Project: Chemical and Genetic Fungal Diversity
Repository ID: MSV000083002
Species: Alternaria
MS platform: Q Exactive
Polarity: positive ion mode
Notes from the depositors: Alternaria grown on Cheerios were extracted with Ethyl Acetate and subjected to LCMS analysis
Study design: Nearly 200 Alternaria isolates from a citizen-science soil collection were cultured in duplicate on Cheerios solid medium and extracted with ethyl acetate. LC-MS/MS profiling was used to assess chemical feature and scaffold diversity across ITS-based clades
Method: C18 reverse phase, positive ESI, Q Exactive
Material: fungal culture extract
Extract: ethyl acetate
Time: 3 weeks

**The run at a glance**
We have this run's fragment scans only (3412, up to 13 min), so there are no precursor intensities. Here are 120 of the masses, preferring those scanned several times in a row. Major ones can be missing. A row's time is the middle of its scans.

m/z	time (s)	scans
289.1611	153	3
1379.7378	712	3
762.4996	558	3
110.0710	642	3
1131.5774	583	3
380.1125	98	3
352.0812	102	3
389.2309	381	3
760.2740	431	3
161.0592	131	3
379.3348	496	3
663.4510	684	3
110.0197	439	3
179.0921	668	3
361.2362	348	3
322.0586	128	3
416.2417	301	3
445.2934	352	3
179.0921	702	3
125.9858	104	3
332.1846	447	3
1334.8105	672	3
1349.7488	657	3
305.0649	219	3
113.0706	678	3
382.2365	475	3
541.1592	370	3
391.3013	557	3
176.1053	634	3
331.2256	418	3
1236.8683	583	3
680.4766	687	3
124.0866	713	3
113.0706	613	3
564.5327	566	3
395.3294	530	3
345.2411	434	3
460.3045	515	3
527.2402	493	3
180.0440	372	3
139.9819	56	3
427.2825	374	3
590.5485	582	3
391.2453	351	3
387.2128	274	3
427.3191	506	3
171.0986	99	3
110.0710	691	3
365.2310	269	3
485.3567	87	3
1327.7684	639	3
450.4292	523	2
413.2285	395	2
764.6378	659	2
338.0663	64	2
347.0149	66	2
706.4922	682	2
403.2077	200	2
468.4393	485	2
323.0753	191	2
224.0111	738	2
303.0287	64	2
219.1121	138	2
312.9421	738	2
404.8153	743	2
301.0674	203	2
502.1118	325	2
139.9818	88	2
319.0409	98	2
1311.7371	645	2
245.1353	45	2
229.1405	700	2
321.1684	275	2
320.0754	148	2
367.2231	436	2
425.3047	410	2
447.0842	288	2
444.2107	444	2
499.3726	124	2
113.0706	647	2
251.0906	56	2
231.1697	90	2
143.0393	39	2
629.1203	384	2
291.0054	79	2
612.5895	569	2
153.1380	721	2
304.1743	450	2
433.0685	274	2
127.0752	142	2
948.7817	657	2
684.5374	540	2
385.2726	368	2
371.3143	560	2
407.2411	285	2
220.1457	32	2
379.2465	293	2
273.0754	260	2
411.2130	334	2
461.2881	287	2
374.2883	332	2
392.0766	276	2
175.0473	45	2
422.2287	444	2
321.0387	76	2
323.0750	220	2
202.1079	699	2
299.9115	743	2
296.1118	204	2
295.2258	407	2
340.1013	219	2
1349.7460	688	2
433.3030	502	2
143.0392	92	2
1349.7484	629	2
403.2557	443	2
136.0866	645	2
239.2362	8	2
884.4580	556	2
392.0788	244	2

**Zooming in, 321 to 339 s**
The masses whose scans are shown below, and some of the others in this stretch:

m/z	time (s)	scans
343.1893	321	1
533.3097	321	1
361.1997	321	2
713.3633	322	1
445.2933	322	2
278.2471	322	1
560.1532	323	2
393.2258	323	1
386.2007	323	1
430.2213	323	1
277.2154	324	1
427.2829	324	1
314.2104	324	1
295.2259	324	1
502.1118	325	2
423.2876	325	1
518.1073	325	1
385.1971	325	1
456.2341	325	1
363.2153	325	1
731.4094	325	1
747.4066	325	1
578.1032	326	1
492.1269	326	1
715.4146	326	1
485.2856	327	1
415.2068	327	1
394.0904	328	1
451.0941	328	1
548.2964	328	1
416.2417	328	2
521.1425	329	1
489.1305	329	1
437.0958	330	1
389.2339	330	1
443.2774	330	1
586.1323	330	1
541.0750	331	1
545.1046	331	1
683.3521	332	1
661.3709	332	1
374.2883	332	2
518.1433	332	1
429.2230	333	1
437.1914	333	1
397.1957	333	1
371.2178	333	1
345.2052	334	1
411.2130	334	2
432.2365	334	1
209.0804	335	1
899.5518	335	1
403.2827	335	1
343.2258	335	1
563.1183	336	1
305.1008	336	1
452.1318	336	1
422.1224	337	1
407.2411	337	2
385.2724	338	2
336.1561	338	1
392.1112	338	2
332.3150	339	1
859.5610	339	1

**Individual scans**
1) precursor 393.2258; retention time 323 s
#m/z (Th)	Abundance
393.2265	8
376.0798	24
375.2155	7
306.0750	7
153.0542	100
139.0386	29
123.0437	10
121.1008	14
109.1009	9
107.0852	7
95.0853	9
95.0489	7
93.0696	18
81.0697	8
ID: Ion formula C22H33O6+; adduct and structure open. (p = 1.00)

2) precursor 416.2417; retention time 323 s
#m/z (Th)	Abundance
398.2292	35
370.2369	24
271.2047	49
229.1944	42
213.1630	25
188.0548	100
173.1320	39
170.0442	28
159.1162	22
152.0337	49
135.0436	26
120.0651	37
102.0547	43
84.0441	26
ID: Ion formula C24H34NO5+; adduct and structure open. (p = 0.99)

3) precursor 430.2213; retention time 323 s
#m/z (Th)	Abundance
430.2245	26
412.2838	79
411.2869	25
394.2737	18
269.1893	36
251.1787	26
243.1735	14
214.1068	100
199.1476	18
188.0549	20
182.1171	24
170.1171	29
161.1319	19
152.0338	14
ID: Ion C24H32NO6+, likely [M+H]+ of C24H31NO6; structure open. (p = 0.90)

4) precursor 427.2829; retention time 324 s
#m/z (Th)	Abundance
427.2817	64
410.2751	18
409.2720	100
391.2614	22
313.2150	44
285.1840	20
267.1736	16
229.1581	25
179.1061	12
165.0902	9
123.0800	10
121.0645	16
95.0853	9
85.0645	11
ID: Assigned ions: 409.2720 C27H37O3+, 313.2150 C21H29O2+. Ion formula C27H39O4+; adduct and structure open. (p = 1.00)

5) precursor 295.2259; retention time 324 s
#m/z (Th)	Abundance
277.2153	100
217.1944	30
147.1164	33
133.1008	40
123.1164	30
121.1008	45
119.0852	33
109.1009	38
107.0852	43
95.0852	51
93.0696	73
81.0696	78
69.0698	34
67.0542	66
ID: Fragment formulas: 277.2153 C18H29O2+, 81.0696 C6H9+. Ion formula C18H31O3+; adduct and structure open. (p = 1.00)

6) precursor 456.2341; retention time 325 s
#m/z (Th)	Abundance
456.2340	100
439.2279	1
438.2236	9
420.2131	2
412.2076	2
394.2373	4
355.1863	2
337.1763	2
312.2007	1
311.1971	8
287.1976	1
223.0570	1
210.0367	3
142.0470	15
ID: Ion C24H35NNaO6+, likely [M+Na]+ of C24H35NO6; structure open. (p = 0.95)

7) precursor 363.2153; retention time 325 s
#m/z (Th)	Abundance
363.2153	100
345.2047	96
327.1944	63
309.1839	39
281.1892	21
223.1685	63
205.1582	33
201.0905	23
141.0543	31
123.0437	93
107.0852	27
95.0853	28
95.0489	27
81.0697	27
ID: Ion C21H31O5+, likely [M+H]+ of C21H30O5; structure open. (p = 0.97).
Possible structures for C21H30O5 [M+H]+ (probability): Tricycloalternarene K, CC(CCCC(C)C1=CCC2(C)OC3=C(CC12)C(=O)CCC3O)C(=O)O 8%; CC(CCCC(C)C1=CCC2(C)OC3=C(CC12)C(=O)C(O)CC3)C(=O)O 4%; CC(C=O)=CCCC(C)C1=CCC(C)(O)C1CC1=C(O)CCC(O)C1=O 3%; none of these 85%

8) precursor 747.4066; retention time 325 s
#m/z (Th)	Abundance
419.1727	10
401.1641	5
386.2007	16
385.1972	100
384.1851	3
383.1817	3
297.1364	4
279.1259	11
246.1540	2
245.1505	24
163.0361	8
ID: Elutes with scan 7, and together they fit one molecule, C21H30O5, as [M+H]+ there and [2M+Na]+ here. The ion is then C42H60NaO10+.

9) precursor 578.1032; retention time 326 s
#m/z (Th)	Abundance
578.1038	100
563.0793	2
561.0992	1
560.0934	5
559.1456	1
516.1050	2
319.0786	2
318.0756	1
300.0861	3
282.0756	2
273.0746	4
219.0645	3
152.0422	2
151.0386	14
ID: Ion C30H21NNaO10+, likely [M+Na]+ of C30H21NO10; structure open. Another ion of the same compound would help confirm this. (p = 0.87)

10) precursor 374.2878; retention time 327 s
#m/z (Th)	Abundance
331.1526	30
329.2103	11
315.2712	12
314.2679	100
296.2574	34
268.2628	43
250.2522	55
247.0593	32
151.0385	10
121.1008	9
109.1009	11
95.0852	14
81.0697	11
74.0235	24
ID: Fragment formulas: 314.2679 C18H36NO3+, 268.2628 C17H34NO+, 250.2522 C17H32N+. Ion C20H40NO5+, likely [M+H]+ of C20H39NO5; structure open. (p = 0.94).
Possible structures for C20H39NO5 [M+H]+ (probability): CCCCCCCCCCCCCC(CC(O)C(N)C(=O)O)OC(C)=O (in silico) 12%; none of these 88%

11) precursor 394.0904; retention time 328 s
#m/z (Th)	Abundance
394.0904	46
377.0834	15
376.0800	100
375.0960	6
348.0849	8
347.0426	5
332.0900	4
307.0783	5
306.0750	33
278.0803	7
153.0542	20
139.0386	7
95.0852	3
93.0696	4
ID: Ranked ion formulas (unconfirmed): C21H16NO7+ 0.58; C13H20N3O9S+ 0.40. If right, neutral C21H15NO7, [M+H]+. Losses from the precursor: H2O to 376.0800. By mass alone: 153.0542 C8H9O3+, 139.0386 C7H7O3+.

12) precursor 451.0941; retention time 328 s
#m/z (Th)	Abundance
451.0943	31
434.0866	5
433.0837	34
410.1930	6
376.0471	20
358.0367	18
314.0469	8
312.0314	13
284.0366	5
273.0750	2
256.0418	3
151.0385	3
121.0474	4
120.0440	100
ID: Fragment formulas: 433.0837 C23H17N2O5S+, 358.0367 C17H12NO6S+, 314.0469 C16H12NO4S+, 312.0314 C16H10NO4S+, 284.0366 C15H10NO3S+, 120.0440 C7H6NO+. Ion C23H19N2O6S+, likely [M+H]+ of C23H18N2O6S; structure open. (p = 0.95)

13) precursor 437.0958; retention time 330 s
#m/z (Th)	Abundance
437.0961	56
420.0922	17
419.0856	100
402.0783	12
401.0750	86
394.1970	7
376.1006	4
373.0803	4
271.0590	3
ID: Losses from the precursor: H2O to 419.0856, 2 H2O to 401.0750.

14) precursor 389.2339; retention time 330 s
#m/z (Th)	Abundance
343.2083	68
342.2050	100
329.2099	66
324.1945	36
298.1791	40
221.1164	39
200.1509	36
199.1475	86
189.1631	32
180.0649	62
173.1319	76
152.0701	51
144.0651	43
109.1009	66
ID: By mass alone: 173.1319 C13H17+, 152.0701 C8H10NO2+, 144.0651 C6H10NO3+, 109.1009 C8H13+.

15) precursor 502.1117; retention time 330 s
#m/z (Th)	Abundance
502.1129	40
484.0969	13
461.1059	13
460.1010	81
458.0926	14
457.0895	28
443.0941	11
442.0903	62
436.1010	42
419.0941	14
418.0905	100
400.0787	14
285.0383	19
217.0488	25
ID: Ion C27H20NO9+, likely [M+H]+ of C27H19NO9; structure open. (p = 0.73)

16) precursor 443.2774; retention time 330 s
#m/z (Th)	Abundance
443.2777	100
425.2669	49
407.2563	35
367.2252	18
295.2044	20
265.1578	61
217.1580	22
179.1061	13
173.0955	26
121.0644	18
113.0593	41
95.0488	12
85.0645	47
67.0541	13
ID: Ion formula C27H39O5+; adduct and structure open. (p = 1.00)

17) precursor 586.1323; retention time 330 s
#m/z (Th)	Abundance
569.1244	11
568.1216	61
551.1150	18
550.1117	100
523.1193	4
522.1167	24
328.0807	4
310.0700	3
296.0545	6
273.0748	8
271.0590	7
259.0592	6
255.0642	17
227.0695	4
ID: Fragments: 568.1216 C31H22NO10+, 550.1117 C31H20NO9+, 522.1167 C30H20NO8+. Ion C31H24NO11+, likely [M+H]+ of C31H23NO11; structure open. (p = 0.98)

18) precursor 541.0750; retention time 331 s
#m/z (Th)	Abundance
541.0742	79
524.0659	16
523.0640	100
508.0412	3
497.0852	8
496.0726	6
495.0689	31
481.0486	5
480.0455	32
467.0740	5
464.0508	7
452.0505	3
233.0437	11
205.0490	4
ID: Assigned product ions: 523.0640 C29H15O10+, 497.0852 C28H17O9+, 495.0689 C28H15O9+. Ion C29H17O11+, likely [M+H]+ of C29H16O11; structure open. (p = 0.80)

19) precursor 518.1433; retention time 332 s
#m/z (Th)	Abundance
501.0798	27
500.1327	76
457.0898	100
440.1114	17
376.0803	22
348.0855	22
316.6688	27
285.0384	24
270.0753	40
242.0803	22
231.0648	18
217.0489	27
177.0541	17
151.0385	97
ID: Best ion formula, uncertain: C28H24NO9+. (p = 0.83)

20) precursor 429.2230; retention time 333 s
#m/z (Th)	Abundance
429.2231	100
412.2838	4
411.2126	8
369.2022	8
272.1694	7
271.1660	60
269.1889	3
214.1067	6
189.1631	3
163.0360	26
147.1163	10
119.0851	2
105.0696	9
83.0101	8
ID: Fragments: 271.1660 C16H24NaO2+, 163.0360 C7H8NaO3+. Ion C23H34NaO6+, likely [M+Na]+ of C23H34O6; structure open. (p = 0.81)

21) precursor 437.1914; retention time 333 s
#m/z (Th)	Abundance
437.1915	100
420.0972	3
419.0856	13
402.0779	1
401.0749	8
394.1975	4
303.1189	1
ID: Best ion formula, uncertain: C24H30NaO6+. A better scan would help confirm this.

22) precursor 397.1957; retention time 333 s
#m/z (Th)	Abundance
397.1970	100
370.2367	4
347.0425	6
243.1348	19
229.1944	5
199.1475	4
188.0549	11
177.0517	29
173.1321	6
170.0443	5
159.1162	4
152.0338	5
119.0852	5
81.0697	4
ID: Ion C22H30NaO5+, likely [M+Na]+ of C22H30O5; structure open. (p = 0.93)

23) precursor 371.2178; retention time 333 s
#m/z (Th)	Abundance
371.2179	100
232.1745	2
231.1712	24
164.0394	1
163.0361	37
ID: Ion C21H32NaO4+, likely [M+Na]+ of C21H32O4; structure open. (p = 0.91).
Possible structures for C21H32O4 [M+Na]+ (probability): ACTG toxin B, CC(C)=CCC=C(C)C1CCC(C)(O)C1CC1=C(O)CCC(O)C1=O 6%; CC(C)=CCCC(C)C1(O)CCC2(C)OC3=C(CC21)C(=O)C(O)CC3 6%; Tricycloalternarene I, CC(C)=CCCC(C)(O)C1CCC2(C)OC3=C(CC12)C(=O)C(O)CC3 4%; none of these 84%

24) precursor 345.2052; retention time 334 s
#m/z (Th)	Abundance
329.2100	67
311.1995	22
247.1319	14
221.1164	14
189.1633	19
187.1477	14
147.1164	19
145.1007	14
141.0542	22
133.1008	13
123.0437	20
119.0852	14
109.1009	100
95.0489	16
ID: Ion formula C21H29O4+; adduct and structure open. (p = 1.00)

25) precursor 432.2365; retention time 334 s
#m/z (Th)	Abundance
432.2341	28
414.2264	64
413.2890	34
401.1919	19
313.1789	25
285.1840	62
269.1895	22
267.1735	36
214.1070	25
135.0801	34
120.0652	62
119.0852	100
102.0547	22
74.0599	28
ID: Assigned product ions: 414.2264 C24H32NO5+, 120.0652 C4H10NO3+, 119.0852 C9H11+. Ion formula C24H34NO6+; adduct and structure open. (p = 1.00)

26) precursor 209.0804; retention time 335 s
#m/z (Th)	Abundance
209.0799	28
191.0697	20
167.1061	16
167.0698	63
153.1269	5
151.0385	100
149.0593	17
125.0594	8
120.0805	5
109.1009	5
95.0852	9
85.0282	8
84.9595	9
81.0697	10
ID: Ion formula C11H13O4+; adduct and structure open. (p = 1.00)

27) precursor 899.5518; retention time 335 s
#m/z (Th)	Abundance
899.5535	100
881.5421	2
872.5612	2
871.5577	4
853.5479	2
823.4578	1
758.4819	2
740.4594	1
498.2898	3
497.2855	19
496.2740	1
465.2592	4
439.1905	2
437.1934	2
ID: Losses from the precursor: CO to 871.5577, CH2O2 to 853.5479.

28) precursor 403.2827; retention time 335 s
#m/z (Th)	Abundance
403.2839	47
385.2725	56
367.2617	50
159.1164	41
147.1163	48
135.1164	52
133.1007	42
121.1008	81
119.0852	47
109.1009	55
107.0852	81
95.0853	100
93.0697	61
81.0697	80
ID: [M+H]+ of C25H38O4; best candidate, uncertain: terpestacin, CC1=CCC2(C)C(=O)C(O)=C(C(C)CO)C2CC=C(C)C(O)CCC(C)=CCC1. (p = 0.51).
Possible structures for C25H38O4 [M+H]+ (probability): terpestacin, CC1=CCC2(C)C(=O)C(O)=C(C(C)CO)C2CC=C(C)C(O)CCC(C)=CCC1 51%; none of these 49%

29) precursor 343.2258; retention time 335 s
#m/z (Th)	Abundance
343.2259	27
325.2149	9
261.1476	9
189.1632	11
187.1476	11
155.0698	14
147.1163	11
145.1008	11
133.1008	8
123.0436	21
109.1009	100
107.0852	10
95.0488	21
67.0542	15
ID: Ion formula C22H31O3+; adduct and structure open. (p = 1.00) Likely class: Prenol lipids.

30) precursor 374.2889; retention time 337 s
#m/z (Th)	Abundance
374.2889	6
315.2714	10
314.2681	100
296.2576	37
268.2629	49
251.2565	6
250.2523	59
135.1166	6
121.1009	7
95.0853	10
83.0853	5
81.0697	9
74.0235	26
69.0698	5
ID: Ion C20H40NO5+, likely [M+H]+ of C20H39NO5; structure open. (p = 0.96).
Possible structures for C20H39NO5 [M+H]+ (probability): CCCCCCCCCCCCCC(CC(O)C(N)C(=O)O)OC(C)=O (in silico) 12%; none of these 88%

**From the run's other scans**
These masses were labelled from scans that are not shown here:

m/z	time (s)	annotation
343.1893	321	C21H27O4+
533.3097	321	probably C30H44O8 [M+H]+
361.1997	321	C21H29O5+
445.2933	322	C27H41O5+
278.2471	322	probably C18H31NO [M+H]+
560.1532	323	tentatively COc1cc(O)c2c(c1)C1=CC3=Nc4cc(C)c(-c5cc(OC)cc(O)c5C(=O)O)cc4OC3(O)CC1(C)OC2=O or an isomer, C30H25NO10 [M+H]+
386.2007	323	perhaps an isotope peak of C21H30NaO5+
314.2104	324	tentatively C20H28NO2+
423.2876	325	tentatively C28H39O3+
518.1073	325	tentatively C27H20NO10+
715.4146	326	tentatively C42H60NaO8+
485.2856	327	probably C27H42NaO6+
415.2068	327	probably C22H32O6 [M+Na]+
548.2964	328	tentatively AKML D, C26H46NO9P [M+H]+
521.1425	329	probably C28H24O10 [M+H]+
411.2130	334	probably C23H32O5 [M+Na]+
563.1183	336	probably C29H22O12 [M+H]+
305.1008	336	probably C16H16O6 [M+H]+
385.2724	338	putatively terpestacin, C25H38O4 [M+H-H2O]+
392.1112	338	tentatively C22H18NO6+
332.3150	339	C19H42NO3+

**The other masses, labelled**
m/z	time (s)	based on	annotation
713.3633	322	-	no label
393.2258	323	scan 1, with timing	probably [M+H]+ of the molecule that gives 415.2068 (C22H32O6)
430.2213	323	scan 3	probably C24H31NO6 [M+H]+
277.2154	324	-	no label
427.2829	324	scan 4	C27H39O4+
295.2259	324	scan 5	C18H31O3+
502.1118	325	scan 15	probably C27H19NO9 [M+H]+
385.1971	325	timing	probably [M+Na]+ of the molecule that gives 363.2153 (C21H30O5)
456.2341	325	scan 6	probably C24H35NO6 [M+Na]+
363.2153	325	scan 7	probably C21H30O5 [M+H]+
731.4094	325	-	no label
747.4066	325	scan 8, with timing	probably [2M+Na]+ of the molecule that gives 363.2153 (C21H30O5)
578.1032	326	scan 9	probably C30H21NO10 [M+Na]+
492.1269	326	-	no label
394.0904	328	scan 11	no label
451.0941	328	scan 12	probably C23H18N2O6S [M+H]+
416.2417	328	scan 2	C24H34NO5+
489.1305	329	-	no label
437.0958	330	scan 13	no label
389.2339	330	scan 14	no label
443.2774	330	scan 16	C27H39O5+
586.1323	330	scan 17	probably C31H23NO11 [M+H]+
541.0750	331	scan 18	probably C29H16O11 [M+H]+
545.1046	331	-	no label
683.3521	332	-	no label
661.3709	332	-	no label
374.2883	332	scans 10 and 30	probably C20H39NO5 [M+H]+
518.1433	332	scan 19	tentatively C28H24NO9+
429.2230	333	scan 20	probably C23H34O6 [M+Na]+
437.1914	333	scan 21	tentatively C24H30NaO6+
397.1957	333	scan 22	probably C22H30O5 [M+Na]+
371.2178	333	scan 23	probably C21H32O4 [M+Na]+
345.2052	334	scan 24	C21H29O4+
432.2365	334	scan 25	C24H34NO6+
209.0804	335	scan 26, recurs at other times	C11H13O4+ (perhaps background, or a peak's tail)
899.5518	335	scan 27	no label
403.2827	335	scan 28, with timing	probably [M+H]+ of the molecule that gives 385.2724 (putatively terpestacin)
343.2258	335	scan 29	C22H31O3+
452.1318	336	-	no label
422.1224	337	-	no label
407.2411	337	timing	probably [M+H]+ of the molecule that gives 429.2230 (C23H34O6)
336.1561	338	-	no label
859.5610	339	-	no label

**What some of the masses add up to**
- At 325 s, 3 masses probably come from one molecule, C21H30O5: 363.2153 [M+H]+, 385.1971 [M+Na]+ and 747.4066 [2M+Na]+.
- At 327 s, 2 masses probably come from one molecule, C22H32O6: 415.2068 [M+Na]+ and 393.2258 [M+H]+.
- At 333 s, 2 masses probably come from one molecule, C23H34O6: 429.2230 [M+Na]+ and 407.2411 [M+H]+.
- At 338 s, 2 masses probably come from one molecule, putatively terpestacin (C25H38O4): 385.2724 [M+H-H2O]+ and 403.2827 [M+H]+.